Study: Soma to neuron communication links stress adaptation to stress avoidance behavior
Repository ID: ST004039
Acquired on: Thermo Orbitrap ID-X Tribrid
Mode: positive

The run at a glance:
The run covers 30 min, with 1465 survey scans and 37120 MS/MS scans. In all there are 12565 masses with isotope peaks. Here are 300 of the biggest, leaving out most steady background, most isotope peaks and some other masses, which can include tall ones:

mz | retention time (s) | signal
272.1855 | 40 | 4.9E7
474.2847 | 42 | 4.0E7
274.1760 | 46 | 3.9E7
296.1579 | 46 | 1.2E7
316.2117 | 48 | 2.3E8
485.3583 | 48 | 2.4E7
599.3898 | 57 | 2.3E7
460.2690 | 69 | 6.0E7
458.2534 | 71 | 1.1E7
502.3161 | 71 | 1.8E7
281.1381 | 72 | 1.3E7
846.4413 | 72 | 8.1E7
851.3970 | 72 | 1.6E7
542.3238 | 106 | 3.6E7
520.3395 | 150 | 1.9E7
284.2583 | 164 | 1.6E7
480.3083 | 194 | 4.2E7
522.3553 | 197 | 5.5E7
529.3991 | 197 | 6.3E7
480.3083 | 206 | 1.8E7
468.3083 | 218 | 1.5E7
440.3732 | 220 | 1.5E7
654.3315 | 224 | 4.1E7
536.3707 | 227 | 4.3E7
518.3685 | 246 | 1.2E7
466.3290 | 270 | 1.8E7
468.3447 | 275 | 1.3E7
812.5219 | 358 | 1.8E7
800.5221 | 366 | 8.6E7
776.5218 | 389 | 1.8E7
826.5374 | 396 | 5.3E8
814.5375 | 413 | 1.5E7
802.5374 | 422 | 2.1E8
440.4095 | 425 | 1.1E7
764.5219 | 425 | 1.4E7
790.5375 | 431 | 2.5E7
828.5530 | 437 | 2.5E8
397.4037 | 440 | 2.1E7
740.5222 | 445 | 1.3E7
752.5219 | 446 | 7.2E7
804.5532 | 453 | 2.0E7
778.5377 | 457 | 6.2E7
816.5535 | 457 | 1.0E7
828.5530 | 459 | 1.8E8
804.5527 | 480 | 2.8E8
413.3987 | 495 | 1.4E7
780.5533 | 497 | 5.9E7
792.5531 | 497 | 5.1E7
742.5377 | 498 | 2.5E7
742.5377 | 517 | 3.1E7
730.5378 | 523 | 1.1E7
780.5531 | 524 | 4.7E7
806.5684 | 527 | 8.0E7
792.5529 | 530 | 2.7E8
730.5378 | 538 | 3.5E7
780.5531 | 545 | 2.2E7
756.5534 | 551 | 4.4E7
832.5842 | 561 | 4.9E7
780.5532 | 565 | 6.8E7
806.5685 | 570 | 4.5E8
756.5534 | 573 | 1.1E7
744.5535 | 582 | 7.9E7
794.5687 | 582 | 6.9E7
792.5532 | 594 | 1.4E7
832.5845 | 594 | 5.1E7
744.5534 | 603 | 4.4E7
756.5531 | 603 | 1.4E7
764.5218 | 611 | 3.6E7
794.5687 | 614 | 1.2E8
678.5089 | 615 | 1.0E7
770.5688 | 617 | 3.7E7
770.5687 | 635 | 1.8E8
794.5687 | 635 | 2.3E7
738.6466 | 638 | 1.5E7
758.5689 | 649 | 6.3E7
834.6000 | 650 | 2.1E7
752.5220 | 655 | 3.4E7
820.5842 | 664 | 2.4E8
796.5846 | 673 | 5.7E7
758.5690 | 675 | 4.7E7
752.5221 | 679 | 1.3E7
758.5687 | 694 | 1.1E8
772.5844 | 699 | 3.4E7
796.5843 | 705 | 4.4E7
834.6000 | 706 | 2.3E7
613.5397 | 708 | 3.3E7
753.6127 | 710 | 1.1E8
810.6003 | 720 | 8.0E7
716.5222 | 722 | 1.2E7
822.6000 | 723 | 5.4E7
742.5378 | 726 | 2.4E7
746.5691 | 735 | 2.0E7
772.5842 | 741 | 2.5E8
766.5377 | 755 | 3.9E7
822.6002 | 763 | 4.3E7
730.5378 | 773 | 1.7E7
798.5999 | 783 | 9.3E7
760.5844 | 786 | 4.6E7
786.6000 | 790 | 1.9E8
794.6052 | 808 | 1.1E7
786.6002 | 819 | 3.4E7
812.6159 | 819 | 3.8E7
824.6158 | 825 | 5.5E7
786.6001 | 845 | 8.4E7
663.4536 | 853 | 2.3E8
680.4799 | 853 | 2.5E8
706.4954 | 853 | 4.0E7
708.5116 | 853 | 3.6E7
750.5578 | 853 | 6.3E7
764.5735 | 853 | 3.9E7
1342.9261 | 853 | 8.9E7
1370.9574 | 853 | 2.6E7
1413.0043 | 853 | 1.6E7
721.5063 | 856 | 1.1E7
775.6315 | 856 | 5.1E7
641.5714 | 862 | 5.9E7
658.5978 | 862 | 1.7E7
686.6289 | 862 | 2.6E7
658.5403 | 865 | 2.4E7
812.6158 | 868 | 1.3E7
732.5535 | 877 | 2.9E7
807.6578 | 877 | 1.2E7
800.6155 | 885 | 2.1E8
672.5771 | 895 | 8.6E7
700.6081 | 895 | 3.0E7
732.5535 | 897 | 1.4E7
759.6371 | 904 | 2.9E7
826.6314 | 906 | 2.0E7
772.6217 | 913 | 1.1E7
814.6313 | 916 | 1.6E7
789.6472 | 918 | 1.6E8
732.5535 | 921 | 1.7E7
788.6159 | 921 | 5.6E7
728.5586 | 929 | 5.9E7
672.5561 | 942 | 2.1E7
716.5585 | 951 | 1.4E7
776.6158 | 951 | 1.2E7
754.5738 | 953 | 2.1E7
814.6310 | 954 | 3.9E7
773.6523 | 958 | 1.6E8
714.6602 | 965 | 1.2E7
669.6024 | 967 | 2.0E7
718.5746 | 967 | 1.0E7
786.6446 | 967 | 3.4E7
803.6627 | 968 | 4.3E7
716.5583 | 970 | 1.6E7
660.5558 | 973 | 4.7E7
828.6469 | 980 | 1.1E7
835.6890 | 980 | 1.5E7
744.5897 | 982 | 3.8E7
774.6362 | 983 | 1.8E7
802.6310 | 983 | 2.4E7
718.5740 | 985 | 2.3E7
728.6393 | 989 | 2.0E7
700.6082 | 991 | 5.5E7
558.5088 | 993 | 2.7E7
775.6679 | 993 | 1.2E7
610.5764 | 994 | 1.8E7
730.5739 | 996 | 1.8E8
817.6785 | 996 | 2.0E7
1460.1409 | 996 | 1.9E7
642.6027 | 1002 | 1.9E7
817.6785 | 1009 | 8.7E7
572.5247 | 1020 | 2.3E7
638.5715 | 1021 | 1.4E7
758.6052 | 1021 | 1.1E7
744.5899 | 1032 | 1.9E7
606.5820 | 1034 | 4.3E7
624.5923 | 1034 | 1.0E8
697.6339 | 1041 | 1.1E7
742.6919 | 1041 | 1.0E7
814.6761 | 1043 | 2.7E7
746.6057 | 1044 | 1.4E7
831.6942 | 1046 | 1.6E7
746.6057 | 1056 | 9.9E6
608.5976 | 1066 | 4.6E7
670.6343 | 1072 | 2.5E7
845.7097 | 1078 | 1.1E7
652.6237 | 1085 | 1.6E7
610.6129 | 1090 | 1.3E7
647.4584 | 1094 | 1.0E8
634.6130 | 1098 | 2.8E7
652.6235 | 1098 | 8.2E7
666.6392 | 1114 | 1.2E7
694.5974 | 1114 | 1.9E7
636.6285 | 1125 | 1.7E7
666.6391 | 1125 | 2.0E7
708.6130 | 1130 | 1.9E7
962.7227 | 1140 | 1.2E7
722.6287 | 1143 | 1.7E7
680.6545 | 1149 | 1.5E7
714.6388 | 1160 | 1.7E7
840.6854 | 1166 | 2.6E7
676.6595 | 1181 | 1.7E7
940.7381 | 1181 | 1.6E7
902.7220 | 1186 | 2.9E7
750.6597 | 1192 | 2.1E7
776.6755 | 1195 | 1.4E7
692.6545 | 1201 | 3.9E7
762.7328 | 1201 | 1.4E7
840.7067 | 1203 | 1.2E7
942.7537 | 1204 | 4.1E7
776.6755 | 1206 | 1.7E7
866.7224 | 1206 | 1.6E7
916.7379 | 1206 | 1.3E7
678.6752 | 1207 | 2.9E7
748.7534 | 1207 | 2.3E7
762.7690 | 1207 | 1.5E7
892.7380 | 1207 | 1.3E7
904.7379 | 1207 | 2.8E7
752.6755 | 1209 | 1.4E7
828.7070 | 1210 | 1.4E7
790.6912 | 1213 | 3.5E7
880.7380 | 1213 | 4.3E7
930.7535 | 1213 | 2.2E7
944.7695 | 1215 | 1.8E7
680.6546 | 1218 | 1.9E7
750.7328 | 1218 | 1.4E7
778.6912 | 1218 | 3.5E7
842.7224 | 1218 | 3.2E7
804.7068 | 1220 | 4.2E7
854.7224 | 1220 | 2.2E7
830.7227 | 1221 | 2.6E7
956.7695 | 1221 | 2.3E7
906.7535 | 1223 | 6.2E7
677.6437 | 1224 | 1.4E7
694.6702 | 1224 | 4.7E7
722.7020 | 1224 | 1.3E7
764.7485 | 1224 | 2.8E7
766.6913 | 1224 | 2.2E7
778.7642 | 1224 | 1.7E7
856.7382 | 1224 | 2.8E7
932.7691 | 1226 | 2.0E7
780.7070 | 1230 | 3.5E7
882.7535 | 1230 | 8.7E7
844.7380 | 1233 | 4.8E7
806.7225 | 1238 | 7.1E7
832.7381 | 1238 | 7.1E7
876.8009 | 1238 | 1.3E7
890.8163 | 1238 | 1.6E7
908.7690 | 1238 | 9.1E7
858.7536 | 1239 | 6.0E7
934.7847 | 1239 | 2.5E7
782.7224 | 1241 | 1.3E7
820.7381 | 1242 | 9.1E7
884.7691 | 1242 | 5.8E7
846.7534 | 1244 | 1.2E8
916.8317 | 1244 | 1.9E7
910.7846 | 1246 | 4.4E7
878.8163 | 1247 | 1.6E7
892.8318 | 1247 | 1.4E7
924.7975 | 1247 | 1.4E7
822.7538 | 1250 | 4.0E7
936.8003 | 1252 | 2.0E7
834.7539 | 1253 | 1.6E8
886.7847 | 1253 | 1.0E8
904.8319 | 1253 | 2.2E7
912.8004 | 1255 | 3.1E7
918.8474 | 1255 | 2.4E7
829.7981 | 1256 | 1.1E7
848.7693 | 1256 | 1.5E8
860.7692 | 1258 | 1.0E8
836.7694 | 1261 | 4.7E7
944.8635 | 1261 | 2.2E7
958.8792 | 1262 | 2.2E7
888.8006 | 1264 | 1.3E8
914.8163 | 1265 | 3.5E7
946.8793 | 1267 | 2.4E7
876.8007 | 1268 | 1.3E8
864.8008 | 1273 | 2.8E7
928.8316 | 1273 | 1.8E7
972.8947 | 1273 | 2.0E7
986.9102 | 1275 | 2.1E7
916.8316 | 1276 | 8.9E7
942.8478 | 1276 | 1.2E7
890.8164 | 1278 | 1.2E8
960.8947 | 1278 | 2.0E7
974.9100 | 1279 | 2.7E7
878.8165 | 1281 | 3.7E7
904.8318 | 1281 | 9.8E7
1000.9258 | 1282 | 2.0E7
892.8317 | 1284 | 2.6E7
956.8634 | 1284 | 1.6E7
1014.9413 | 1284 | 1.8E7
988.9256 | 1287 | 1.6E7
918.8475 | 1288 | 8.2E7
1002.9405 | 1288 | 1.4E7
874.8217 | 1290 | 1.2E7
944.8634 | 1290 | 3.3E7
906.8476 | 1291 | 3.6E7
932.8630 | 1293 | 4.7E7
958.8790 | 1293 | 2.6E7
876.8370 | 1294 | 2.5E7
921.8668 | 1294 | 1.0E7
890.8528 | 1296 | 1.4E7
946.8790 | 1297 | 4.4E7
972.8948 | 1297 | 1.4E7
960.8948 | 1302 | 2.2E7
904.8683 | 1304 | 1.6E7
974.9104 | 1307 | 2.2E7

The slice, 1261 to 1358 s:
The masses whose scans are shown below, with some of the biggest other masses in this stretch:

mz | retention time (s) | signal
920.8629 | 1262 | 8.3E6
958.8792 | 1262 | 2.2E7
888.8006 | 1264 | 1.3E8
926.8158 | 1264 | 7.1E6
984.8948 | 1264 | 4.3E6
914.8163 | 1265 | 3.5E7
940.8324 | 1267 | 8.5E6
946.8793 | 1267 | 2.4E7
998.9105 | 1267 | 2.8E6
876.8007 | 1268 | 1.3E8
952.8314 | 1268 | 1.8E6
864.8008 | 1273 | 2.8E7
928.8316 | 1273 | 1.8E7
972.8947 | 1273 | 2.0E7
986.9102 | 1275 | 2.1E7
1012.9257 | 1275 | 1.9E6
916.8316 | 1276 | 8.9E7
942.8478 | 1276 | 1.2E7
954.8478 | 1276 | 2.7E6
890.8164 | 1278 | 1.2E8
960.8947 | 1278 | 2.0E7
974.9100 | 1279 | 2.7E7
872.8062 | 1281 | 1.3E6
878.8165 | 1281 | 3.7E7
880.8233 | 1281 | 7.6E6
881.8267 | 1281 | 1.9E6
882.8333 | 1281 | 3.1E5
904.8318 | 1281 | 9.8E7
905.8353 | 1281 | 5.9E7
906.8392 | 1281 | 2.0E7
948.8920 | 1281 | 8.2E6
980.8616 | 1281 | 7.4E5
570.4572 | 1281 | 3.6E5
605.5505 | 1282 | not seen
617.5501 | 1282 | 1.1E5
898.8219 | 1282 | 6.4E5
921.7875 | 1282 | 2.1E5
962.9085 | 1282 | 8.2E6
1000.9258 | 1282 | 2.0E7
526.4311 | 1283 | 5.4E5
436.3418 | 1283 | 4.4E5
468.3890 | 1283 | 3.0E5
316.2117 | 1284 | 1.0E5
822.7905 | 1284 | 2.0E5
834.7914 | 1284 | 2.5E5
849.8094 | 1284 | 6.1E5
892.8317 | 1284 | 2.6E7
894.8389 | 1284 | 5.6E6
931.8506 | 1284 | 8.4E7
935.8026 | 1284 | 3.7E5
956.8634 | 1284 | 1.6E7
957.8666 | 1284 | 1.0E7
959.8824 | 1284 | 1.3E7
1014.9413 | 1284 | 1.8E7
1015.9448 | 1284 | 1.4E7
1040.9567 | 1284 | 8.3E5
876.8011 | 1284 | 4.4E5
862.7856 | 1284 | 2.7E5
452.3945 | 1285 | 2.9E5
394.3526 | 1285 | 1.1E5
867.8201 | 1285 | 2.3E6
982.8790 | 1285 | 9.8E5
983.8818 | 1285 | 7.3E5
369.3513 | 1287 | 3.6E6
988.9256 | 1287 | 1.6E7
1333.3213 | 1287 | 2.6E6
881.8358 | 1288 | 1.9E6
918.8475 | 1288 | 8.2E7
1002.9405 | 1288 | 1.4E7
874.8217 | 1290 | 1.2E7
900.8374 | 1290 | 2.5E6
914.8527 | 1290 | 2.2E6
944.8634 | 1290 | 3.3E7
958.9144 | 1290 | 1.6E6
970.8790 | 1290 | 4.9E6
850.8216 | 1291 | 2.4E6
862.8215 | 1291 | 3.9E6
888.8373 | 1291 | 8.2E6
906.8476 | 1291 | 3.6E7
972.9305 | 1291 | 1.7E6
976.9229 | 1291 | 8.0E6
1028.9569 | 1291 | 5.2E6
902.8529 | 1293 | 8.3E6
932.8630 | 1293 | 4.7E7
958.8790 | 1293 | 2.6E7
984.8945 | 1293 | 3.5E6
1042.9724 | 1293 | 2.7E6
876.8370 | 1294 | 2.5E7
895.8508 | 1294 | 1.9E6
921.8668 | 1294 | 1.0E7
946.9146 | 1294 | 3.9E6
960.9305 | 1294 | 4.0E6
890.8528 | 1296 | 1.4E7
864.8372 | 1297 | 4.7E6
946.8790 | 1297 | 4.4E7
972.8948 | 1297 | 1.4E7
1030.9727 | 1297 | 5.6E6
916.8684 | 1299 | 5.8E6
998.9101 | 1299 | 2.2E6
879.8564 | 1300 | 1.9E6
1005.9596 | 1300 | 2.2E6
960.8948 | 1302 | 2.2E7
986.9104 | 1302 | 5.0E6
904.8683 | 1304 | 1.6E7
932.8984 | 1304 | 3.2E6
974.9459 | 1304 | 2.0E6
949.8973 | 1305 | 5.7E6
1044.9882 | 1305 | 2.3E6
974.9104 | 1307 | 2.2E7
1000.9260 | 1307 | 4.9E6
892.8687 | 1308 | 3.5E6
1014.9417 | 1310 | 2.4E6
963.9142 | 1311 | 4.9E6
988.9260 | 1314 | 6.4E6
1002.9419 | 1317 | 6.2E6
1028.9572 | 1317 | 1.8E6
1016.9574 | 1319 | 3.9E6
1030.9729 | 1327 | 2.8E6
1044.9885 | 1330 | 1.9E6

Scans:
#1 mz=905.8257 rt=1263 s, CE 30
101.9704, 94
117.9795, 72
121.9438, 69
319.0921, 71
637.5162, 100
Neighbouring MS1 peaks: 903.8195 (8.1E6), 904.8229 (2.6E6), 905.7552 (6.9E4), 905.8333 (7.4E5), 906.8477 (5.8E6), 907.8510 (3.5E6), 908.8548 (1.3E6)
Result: Tentative composition C56H109N2O6+. This ion alone may not settle the call.

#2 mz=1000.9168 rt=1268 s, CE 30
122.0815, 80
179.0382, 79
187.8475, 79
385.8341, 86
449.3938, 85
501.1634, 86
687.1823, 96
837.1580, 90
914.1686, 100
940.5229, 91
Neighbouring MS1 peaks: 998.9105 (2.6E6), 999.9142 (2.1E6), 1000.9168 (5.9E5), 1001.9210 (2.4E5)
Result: Tentative composition C64H120NO6+. What was isolated is the M+2 isotope of that ion.

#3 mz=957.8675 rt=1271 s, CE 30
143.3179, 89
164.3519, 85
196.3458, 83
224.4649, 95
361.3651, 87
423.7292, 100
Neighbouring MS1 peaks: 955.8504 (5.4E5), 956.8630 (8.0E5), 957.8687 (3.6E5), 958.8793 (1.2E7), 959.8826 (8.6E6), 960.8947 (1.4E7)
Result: Tentative composition C61H114NO6+. What was isolated is the M+1 isotope of that ion.

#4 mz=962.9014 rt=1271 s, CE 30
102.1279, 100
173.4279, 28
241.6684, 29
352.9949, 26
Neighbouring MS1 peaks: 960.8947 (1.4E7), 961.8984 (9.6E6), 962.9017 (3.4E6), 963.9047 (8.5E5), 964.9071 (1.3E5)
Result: Tentative composition C61H118NO6+. What was isolated is the M+2 isotope of that ion. Confidence 0.68.

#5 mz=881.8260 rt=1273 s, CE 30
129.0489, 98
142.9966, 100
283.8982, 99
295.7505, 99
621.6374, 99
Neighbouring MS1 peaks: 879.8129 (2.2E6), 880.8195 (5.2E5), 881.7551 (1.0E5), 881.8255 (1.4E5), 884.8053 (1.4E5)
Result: Tentative composition C54H109N2O6+. This ion alone may not settle the call.

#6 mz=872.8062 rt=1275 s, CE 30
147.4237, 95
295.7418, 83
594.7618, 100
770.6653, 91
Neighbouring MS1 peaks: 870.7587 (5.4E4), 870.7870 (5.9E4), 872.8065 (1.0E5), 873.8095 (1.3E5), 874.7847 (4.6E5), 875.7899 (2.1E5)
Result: Composition C56H106NO5+; not identified further. This scan alone may not settle the call. Some main peaks are unassigned, so the spectrum may be mixed.

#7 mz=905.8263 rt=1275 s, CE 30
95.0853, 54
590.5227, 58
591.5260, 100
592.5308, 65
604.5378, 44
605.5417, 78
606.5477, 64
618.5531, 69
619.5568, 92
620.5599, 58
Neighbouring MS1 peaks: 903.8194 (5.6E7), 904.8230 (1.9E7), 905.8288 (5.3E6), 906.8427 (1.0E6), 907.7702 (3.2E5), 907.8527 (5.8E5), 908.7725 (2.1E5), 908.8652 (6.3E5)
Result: Composition C56H109N2O6+; not identified further. This ion alone may not settle the call. Confidence 0.97.
Peaks: 95.0853 C7H11+; 620.5599 C39H74NO4+

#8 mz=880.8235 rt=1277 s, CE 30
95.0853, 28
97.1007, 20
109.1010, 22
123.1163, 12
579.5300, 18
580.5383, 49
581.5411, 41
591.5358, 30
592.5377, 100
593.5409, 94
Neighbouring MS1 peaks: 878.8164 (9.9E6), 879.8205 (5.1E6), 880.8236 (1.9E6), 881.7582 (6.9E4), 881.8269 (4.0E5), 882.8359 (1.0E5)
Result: Tentative composition C55H108NO6+. What was isolated is the M+2 isotope of that ion.

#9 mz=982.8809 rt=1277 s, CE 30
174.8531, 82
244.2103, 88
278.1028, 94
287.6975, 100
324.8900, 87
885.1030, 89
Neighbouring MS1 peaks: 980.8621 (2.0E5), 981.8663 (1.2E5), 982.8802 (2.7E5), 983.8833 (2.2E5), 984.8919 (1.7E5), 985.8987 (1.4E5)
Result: Tentative composition C63H116NO6+. This scan alone may not settle the call. Some main peaks are unassigned, so the spectrum may be mixed.

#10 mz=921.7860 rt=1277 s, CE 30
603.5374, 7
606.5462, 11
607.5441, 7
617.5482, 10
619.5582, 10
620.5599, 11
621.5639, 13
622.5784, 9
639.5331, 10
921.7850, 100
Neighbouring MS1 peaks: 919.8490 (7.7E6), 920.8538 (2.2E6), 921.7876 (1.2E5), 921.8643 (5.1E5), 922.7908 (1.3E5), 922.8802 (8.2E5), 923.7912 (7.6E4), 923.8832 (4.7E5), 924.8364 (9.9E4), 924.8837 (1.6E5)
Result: Tentative composition C58H106NaO6+. This ion alone may not settle the call. The spectrum may be mixed.

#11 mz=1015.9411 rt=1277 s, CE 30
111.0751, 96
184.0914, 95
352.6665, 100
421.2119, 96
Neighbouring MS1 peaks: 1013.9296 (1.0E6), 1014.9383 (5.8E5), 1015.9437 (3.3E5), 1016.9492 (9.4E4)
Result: Tentative composition C64H123N2O6+. This ion alone may not settle the call. Some main peaks are unassigned, so the spectrum may be mixed.

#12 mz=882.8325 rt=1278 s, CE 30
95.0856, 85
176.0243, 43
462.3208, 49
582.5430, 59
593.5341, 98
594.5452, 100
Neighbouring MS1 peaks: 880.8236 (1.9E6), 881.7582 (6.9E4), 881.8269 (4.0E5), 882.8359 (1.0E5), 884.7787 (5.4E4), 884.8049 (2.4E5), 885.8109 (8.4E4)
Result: Tentative composition C55H110NO6+. What was isolated is the M+2 isotope of that ion. Confidence 0.55.

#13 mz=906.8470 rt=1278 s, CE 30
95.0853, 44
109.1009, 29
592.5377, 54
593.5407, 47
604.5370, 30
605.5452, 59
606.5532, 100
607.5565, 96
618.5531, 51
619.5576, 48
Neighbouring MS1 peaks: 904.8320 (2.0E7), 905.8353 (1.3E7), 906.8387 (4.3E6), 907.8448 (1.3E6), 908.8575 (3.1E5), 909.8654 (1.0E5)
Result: Composition C57H112NO6+; not identified further.

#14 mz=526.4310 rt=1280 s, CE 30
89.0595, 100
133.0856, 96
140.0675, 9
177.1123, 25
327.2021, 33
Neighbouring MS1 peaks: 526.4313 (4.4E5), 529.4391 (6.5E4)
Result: C27H60NO8+; most likely C27H56O8 as [M+NH4]+. No structure assigned. Confidence 0.98. Likely class: Organooxygen compounds.
Chance of each structure for C27H56O8 [M+NH4]+: 0.19 CCCCCCCCCCCCCOCCOCCOCCOCCOCCOCCOCCO; 0.10 CCCCCCCCCCCC(C)OCCOCCOCCOCCOCCOCCOCCO (in silico); 0.71 something else

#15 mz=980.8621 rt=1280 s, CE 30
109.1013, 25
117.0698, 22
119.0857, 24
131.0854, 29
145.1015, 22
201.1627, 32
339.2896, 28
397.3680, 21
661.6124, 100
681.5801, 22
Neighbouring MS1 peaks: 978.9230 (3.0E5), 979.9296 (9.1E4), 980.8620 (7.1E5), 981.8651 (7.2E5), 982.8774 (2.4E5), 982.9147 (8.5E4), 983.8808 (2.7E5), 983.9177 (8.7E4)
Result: Tentative composition C63H114NO6+.
Peaks: 109.1013 C8H13+; 117.0698 C9H9+; 119.0857 C9H11+; 131.0854 C10H11+; 145.1015 C11H13+; 201.1627 C15H21+; 339.2896 C21H39O3+; 661.6124 C43H81O4+; 681.5801 C45H77O4+

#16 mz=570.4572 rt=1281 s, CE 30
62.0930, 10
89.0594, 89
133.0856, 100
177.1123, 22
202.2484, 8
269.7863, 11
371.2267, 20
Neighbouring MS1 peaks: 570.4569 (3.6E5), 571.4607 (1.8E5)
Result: C29H64NO9+; most likely C29H60O9 as [M+NH4]+. No structure assigned. Confidence 0.94. Likely class: Organooxygen compounds.
Chance of each structure for C29H60O9 [M+NH4]+: 0.26 CCCCCCCCCCCC(C)OCCOCCOCCOCCOCCOCCOCCOCCO; 0.14 CCCCCCCCCCCCCOCCOCCOCCOCCOCCOCCOCCOCCO; 0.04 CCCCCCCCCCC(CC)OCCOCCOCCOCCOCCOCCOCCOCCO (in silico); 0.03 CCCCCCC(CCCCCC)OCCOCCOCCOCCOCCOCCOCCOCCO (in silico); 0.53 something else
Peaks: 89.0594 C4H9O2+; 133.0856 C6H13O3+; 177.1123 C8H17O4+; 371.2267 C16H35O9+

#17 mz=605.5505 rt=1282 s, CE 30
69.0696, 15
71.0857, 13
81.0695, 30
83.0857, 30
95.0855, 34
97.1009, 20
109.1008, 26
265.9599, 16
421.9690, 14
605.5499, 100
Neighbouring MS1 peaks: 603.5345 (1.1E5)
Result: Composition C39H73O4+; not identified further. Confidence 0.99. Likely class: Glycerolipids.
Peaks: 69.0696 C5H9+; 71.0857 C5H11+; 81.0695 C6H9+; 83.0857 C6H11+; 95.0855 C7H11+; 97.1009 C7H13+; 109.1008 C8H13+; 605.5499 precursor

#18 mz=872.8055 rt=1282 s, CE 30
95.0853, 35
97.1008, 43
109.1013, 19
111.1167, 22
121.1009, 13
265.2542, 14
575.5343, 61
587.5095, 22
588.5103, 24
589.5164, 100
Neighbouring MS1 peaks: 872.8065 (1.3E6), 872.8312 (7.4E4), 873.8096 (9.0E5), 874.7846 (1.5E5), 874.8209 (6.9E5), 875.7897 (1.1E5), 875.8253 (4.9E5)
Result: C56H106NO5+; most likely C56H102O5 as [M+NH4]+. No structure assigned. Confidence 0.95. Likely class: Glycerolipids.
Peaks: 95.0853 C7H11+; 97.1008 C7H13+; 109.1013 C8H13+; 111.1167 C8H15+; 121.1009 C9H13+; 588.5103 C38H68O4+•; 589.5164 C38H69O4+

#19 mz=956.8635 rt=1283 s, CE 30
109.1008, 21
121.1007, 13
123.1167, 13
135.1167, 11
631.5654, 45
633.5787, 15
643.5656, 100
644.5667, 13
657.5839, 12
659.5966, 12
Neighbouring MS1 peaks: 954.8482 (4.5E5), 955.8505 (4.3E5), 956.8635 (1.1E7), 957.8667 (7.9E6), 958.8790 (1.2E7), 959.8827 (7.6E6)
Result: Lipid: TG 58:4 (C61H110O6, [M+NH4]+). Sum composition; the individual chains are not resolved.
Peaks: 109.1008 C8H13+; 121.1007 C9H13+; 123.1167 C9H15+; 135.1167 C10H15+; 631.5654 C41H75O4+; 633.5787 C41H77O4+; 643.5656 C42H75O4+; 659.5966 C43H79O4+

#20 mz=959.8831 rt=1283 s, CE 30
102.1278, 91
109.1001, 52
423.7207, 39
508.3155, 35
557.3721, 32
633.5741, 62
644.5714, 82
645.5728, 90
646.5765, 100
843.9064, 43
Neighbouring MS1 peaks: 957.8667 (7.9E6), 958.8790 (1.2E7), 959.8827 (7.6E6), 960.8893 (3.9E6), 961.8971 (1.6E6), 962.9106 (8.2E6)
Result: Composition C61H116NO6+; not identified further. Confidence 0.97. Likely class: Glycerolipids. What was isolated is the M+1 isotope of that ion.

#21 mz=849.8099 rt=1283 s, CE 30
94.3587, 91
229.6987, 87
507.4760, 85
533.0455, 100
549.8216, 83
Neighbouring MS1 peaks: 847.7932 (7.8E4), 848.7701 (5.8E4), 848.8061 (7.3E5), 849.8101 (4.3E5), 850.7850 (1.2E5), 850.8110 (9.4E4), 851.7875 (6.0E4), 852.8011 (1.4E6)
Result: Composition C54H106NO5+; not identified further. What was isolated is the M+1 isotope of that ion.

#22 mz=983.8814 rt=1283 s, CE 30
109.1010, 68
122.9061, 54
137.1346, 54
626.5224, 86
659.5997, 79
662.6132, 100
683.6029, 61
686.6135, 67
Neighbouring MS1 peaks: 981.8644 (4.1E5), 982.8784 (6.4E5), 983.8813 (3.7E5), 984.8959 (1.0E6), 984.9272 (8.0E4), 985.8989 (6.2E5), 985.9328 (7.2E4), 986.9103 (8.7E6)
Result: Composition C63H116NO6+; not identified further. What was isolated is the M+1 isotope of that ion.

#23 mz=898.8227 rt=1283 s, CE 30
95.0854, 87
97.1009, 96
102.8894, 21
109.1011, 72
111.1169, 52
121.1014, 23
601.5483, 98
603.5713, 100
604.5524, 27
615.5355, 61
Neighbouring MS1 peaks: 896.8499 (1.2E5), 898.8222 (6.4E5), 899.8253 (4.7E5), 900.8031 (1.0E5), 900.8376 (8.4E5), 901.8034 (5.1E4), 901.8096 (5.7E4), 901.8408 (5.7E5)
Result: Tentative composition C58H108NO5+. This ion alone may not settle the call. Confidence 0.63.
Peaks: 95.0854 C7H11+; 97.1009 C7H13+; 109.1011 C8H13+; 111.1169 C8H15+; 121.1014 C9H13+; 603.5713 C40H75O3+

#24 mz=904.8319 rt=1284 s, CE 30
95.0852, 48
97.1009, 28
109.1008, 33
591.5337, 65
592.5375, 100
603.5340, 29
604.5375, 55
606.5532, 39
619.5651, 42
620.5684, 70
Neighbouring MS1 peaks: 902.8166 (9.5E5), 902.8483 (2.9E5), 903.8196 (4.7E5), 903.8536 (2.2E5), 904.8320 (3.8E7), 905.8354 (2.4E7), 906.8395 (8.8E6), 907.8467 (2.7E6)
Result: [M+NH4]+ of TG 54:2, C57H106O6 (rule-based lipid annotation).
Peaks: 95.0852 C7H11+; 97.1009 C7H13+; 109.1008 C8H13+; 591.5337 C38H71O4+; 603.5340 C39H71O4+; 619.5651 C40H75O4+

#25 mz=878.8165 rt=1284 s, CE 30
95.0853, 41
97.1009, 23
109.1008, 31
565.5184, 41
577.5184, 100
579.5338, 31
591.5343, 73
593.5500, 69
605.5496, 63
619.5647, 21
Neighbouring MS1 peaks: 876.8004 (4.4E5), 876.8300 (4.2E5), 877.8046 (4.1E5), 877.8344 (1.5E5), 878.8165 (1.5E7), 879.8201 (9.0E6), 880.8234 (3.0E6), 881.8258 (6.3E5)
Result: Level 3: TG 52:1 | C55H104O6 | [M+NH4]+.
Peaks: 95.0853 C7H11+; 97.1009 C7H13+; 109.1008 C8H13+; 565.5184 C36H69O4+; 577.5184 C37H69O4+; 579.5338 C37H71O4+; 591.5343 C38H71O4+; 593.5500 C38H73O4+; 605.5496 C39H73O4+; 619.5647 C40H75O4+

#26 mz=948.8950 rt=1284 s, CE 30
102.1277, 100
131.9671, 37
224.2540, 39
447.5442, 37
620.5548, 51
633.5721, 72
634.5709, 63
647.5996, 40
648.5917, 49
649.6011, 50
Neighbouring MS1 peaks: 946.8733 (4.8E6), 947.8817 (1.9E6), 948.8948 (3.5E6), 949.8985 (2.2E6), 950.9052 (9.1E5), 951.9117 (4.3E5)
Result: Composition C60H118NO6+; not identified further.

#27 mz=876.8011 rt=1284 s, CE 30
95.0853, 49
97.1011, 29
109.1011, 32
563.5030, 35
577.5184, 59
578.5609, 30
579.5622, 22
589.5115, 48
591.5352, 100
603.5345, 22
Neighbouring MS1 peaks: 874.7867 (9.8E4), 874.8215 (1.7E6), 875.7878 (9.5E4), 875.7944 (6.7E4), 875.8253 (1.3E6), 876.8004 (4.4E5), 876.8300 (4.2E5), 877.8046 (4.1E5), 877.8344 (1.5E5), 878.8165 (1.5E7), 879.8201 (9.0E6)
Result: Lipid: TG 52:2 (C55H102O6, [M+NH4]+).
Peaks: 95.0853 C7H11+; 97.1011 C7H13+; 109.1011 C8H13+; 563.5030 C36H67O4+; 577.5184 C37H69O4+; 591.5352 C38H71O4+; 603.5345 C39H71O4+

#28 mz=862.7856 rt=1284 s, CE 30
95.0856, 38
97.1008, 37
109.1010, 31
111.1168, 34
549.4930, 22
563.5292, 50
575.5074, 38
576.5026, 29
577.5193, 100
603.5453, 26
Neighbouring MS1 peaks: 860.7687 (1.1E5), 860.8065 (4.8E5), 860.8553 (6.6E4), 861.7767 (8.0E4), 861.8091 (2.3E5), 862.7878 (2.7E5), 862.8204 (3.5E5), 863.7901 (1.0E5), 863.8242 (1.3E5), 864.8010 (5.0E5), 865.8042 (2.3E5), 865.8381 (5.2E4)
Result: C54H104NO6+; most likely C54H100O6 as [M+NH4]+. No structure assigned. Confidence 1.00. Likely class: Glycerolipids.
Peaks: 95.0856 C7H11+; 97.1008 C7H13+; 109.1010 C8H13+; 111.1168 C8H15+; 577.5193 C37H69O4+

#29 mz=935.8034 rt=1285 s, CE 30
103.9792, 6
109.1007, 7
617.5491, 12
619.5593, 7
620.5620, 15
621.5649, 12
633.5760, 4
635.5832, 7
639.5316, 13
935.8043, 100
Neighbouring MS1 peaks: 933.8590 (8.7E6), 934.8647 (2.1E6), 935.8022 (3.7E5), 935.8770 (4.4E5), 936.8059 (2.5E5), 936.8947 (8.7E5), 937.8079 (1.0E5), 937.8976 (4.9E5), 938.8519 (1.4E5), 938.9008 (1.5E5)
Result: Tentative composition C59H108NaO6+. The spectrum may be mixed.

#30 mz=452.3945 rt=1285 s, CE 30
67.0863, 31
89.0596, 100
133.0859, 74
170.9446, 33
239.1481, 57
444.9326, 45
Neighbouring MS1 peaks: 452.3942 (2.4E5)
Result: C24H54NO6+; most likely C24H50O6 as [M+NH4]+. No structure assigned. Confidence 0.93. Likely class: Organooxygen compounds.
Peaks: 239.1481 C10H23O6+

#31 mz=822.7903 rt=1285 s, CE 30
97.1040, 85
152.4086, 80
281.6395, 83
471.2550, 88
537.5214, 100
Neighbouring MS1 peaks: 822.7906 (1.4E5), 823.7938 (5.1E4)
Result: Tentative composition C52H104NO5+.

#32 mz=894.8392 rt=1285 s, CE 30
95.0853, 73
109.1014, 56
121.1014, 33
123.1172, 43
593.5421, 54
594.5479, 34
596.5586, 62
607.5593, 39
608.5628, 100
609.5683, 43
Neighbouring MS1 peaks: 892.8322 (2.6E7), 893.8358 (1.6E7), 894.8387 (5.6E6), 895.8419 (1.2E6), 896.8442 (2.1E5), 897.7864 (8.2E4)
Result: Composition C56H110NO6+; not identified further. Confidence 0.96. Likely class: Glycerolipids. What was isolated is the M+2 isotope of that ion.

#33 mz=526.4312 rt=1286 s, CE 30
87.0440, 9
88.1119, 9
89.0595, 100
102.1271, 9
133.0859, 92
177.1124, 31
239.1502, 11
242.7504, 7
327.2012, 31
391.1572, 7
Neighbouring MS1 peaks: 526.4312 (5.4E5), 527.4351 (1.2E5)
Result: C27H60NO8+; most likely C27H56O8 as [M+NH4]+. No structure assigned. Confidence 0.98. Likely class: Organooxygen compounds.
Chance of each structure for C27H56O8 [M+NH4]+: 0.19 CCCCCCCCCCCCCOCCOCCOCCOCCOCCOCCOCCO; 0.10 CCCCCCCCCCCC(C)OCCOCCOCCOCCOCCOCCOCCO (in silico); 0.71 something else
Peaks: 87.0440 C4H7O2+; 239.1502 C13H21NO3+•; 327.2012 C14H31O8+

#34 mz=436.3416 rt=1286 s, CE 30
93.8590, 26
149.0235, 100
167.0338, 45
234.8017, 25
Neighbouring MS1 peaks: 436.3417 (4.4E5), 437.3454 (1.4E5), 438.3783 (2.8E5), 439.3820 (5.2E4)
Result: Tentative composition C26H46NO4+. Confidence 0.89. Likely class: Benzene and substituted derivatives.
Chance of each structure for C26H42O4 [M+NH4]+: 0.17 Dinonyl phthalate, CCCCCCCCCOC(=O)c1ccccc1C(=O)OCCCCCCCCC; 0.05 2-octadecoxycarbonylbenzoic acid, CCCCCCCCCCCCCCCCCCOC(=O)c1ccccc1C(=O)O; 0.04 Octyl decyl phthalate, CCCCCCCCCCOC(=O)c1ccccc1C(=O)OCCCCCCCC; 0.03 CCCCCCCCCCCOC(=O)c1ccccc1C(=O)OC(C)CCC(C)C; 0.71 something else
Peaks: 149.0235 C8H5O3+; 167.0338 C8H7O4+

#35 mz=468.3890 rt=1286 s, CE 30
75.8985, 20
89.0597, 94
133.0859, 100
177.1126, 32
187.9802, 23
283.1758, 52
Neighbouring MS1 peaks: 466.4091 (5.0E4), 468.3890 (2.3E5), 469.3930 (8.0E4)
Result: C24H54NO7+; most likely C24H50O7 as [M+NH4]+. No structure assigned. Confidence 0.88. Likely class: Organooxygen compounds.
Chance of each structure for C24H50O7 [M+NH4]+: 0.15 Hexaethylene glycol monododecyl ether, CCCCCCCCCCCCOCCOCCOCCOCCOCCOCCO; 0.05 CCCCCCCCCCC(C)OCCOCCOCCOCCOCCOCCO (in silico); 0.04 CCCCCCCC(CCCC)OCCOCCOCCOCCOCCOCCO; 0.76 something else

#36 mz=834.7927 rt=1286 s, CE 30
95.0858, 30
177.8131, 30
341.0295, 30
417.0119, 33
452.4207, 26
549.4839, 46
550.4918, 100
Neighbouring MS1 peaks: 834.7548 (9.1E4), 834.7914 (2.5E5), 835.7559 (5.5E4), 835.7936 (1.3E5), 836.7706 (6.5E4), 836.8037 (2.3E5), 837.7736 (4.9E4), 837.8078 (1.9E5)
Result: Tentative composition C53H104NO5+. This scan alone may not settle the call.

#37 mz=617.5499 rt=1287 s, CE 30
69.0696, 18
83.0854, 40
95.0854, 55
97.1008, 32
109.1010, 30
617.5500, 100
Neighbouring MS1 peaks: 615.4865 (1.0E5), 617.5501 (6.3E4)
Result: Composition C40H73O4+; not identified further. Confidence 0.99.
Peaks: 69.0696 C5H9+; 83.0854 C6H11+; 95.0854 C7H11+; 97.1008 C7H13+; 109.1010 C8H13+; 617.5500 precursor

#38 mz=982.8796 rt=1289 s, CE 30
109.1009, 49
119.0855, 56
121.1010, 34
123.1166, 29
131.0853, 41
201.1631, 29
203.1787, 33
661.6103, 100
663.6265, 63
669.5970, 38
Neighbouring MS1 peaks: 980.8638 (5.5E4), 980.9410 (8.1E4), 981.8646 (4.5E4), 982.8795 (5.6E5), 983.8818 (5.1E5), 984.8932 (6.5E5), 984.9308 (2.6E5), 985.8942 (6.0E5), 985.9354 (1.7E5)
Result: C63H116NO6+; most likely C63H112O6 as [M+NH4]+. No structure assigned. Confidence 0.98. Likely class: Glycerolipids.
Peaks: 109.1009 C8H13+; 119.0855 C9H11+; 121.1010 C9H13+; 123.1166 C9H15+; 131.0853 C10H11+; 201.1631 C15H21+; 203.1787 C15H23+; 661.6103 C43H81O4+; 663.6265 C43H83O4+

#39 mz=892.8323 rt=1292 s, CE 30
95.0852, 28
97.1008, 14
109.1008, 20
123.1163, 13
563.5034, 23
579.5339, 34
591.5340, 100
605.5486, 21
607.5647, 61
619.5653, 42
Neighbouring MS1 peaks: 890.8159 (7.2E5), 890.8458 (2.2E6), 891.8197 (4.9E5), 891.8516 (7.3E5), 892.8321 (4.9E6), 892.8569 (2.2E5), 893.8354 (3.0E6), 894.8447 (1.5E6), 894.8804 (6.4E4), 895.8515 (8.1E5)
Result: Level 3: TG 53:1 | C56H106O6 | [M+NH4]+.
Peaks: 95.0852 C7H11+; 97.1008 C7H13+; 109.1008 C8H13+; 123.1163 C9H15+; 563.5034 C36H67O4+; 579.5339 C37H71O4+; 591.5340 C38H71O4+; 605.5486 C39H73O4+; 607.5647 C39H75O4+; 619.5653 C40H75O4+

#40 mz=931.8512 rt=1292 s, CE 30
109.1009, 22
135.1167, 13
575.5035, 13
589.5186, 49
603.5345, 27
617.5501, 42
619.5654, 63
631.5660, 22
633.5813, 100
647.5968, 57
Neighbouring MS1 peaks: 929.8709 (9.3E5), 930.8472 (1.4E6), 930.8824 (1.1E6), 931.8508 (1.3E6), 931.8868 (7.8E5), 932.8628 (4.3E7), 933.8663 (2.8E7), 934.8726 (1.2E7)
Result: Tentative composition C59H112NO6+.

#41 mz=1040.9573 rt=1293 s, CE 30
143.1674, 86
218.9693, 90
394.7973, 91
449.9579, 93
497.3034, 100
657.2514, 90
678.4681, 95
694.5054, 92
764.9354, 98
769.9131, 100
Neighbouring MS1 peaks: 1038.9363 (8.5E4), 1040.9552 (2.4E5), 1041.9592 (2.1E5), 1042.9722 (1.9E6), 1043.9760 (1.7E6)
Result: Tentative composition C67H126NO6+. Some main peaks are unassigned, so the spectrum may be mixed.

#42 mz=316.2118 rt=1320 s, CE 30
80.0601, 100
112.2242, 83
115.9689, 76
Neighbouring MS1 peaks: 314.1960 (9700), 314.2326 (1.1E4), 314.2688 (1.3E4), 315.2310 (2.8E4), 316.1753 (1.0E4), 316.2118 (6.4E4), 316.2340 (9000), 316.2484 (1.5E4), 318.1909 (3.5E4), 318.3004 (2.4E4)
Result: Tentative composition C16H30NO5+. This scan alone may not settle the call. Some main peaks are unassigned, so the spectrum may be mixed.

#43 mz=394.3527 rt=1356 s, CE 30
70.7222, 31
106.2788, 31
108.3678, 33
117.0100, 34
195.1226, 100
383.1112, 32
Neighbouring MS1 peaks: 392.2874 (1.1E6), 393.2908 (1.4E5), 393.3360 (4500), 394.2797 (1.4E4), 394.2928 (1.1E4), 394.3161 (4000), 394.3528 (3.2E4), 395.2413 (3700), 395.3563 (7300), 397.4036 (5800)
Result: Tentative composition C21H48NO5+. Some main peaks are unassigned, so the spectrum may be mixed.

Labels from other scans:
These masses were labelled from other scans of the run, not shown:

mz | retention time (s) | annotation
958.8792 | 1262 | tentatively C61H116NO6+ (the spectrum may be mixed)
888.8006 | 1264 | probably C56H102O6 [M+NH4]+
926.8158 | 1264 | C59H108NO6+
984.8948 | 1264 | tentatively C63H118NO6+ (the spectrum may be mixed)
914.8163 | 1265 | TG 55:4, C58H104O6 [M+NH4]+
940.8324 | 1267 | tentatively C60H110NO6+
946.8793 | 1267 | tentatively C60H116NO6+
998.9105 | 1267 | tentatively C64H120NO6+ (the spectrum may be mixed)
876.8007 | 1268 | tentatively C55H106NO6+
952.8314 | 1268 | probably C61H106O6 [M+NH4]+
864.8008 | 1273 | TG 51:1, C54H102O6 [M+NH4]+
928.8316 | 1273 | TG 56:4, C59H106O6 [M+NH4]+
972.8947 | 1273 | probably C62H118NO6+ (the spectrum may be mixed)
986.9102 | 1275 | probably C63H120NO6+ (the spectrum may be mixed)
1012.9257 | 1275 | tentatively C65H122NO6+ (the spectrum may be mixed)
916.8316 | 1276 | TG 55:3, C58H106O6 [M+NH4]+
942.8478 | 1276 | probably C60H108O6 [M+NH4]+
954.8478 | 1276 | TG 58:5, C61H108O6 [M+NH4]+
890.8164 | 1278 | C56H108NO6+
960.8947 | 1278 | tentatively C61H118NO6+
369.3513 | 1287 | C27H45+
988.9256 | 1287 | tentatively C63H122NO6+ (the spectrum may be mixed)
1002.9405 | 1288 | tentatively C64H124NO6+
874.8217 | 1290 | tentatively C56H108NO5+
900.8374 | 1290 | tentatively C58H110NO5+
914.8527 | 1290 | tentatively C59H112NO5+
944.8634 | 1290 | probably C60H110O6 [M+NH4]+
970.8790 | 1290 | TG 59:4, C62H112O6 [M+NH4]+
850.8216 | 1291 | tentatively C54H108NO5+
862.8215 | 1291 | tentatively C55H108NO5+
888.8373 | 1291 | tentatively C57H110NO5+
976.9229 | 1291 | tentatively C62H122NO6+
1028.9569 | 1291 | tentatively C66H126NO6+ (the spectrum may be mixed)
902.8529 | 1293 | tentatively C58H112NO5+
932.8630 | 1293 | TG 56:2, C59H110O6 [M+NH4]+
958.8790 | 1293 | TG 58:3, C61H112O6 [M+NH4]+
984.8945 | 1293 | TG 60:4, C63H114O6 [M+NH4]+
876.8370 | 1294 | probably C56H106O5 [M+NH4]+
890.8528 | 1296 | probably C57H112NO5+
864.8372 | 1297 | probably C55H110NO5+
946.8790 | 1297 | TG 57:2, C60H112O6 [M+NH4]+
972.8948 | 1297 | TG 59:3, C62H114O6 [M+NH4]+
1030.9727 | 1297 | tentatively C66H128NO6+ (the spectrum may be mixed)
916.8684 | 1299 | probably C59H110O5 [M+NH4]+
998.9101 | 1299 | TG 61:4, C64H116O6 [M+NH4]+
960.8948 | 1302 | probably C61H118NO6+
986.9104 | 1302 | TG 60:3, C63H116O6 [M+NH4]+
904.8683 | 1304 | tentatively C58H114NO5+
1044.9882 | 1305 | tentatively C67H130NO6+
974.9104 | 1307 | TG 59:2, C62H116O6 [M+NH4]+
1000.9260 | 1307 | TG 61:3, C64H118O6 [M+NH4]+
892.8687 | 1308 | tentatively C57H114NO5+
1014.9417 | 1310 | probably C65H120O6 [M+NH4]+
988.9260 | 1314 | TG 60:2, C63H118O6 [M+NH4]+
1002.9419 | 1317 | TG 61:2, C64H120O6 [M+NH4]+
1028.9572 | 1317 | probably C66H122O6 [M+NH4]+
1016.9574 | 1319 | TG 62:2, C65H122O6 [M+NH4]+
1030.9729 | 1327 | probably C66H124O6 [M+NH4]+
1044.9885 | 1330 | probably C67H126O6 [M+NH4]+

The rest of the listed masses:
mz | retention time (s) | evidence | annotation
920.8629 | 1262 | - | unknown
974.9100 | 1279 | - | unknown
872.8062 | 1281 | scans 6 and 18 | probably C56H102O5 [M+NH4]+
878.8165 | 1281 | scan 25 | TG 52:1, C55H104O6 [M+NH4]+
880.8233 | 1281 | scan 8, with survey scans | probably an isotope peak of 878.8165
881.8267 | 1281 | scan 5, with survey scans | probably an isotope peak of 878.8165, and not the ion that its scan alone suggests
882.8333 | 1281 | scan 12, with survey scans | probably an isotope peak of 878.8165
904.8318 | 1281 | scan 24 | TG 54:2, C57H106O6 [M+NH4]+
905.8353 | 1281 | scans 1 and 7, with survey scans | probably an isotope peak of 904.8318, and not the ion that its scan alone suggests
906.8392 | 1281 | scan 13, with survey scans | probably an isotope peak of 904.8318, and not the ion that its scan alone suggests
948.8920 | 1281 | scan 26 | probably C60H118NO6+
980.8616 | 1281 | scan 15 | tentatively C63H114NO6+
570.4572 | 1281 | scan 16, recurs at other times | probably C29H60O9 [M+NH4]+ (perhaps background, or a peak's tail)
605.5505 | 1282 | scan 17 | C39H73O4+ (not in the survey scan, so doubtful)
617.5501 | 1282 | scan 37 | C40H73O4+
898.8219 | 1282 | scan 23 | tentatively C58H108NO5+
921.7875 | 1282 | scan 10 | tentatively C58H106NaO6+ (the spectrum may be mixed)
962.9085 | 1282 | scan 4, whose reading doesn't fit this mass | unknown
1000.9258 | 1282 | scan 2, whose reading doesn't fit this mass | unknown
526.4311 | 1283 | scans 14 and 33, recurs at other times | probably C27H56O8 [M+NH4]+ (perhaps background, or a peak's tail)
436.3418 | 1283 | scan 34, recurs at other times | tentatively C26H46NO4+ (perhaps background, or a peak's tail)
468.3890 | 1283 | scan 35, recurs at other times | probably C24H50O7 [M+NH4]+ (perhaps background, or a peak's tail)
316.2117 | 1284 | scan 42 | tentatively C16H30NO5+ (the spectrum may be mixed)
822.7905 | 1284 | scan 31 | tentatively C52H104NO5+
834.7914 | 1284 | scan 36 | tentatively C53H104NO5+
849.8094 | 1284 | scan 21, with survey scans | probably an isotope peak of 848.8062
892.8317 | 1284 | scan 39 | TG 53:1, C56H106O6 [M+NH4]+
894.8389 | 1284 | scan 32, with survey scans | probably an isotope peak of 892.8317
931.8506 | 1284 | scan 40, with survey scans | probably an isotope peak of 930.8475
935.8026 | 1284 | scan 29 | tentatively C59H108NaO6+ (the spectrum may be mixed)
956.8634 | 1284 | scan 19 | TG 58:4, C61H110O6 [M+NH4]+
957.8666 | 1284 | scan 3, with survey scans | probably an isotope peak of 956.8634
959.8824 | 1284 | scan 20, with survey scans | probably an isotope peak of 958.8790
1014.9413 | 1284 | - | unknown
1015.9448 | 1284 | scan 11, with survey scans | probably an isotope peak of 1014.9413, and not the ion that its scan alone suggests
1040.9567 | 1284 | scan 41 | tentatively C67H126NO6+ (the spectrum may be mixed)
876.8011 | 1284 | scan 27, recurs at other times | TG 52:2, C55H102O6 [M+NH4]+ (perhaps background, or a peak's tail)
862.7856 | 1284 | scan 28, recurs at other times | probably C54H100O6 [M+NH4]+ (perhaps background, or a peak's tail)
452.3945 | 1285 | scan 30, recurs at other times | probably C24H50O6 [M+NH4]+ (perhaps background, or a peak's tail)
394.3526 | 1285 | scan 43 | tentatively C21H48NO5+ (the spectrum may be mixed)
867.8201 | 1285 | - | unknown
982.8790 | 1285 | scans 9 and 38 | probably C63H112O6 [M+NH4]+
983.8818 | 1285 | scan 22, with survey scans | probably an isotope peak of 982.8790
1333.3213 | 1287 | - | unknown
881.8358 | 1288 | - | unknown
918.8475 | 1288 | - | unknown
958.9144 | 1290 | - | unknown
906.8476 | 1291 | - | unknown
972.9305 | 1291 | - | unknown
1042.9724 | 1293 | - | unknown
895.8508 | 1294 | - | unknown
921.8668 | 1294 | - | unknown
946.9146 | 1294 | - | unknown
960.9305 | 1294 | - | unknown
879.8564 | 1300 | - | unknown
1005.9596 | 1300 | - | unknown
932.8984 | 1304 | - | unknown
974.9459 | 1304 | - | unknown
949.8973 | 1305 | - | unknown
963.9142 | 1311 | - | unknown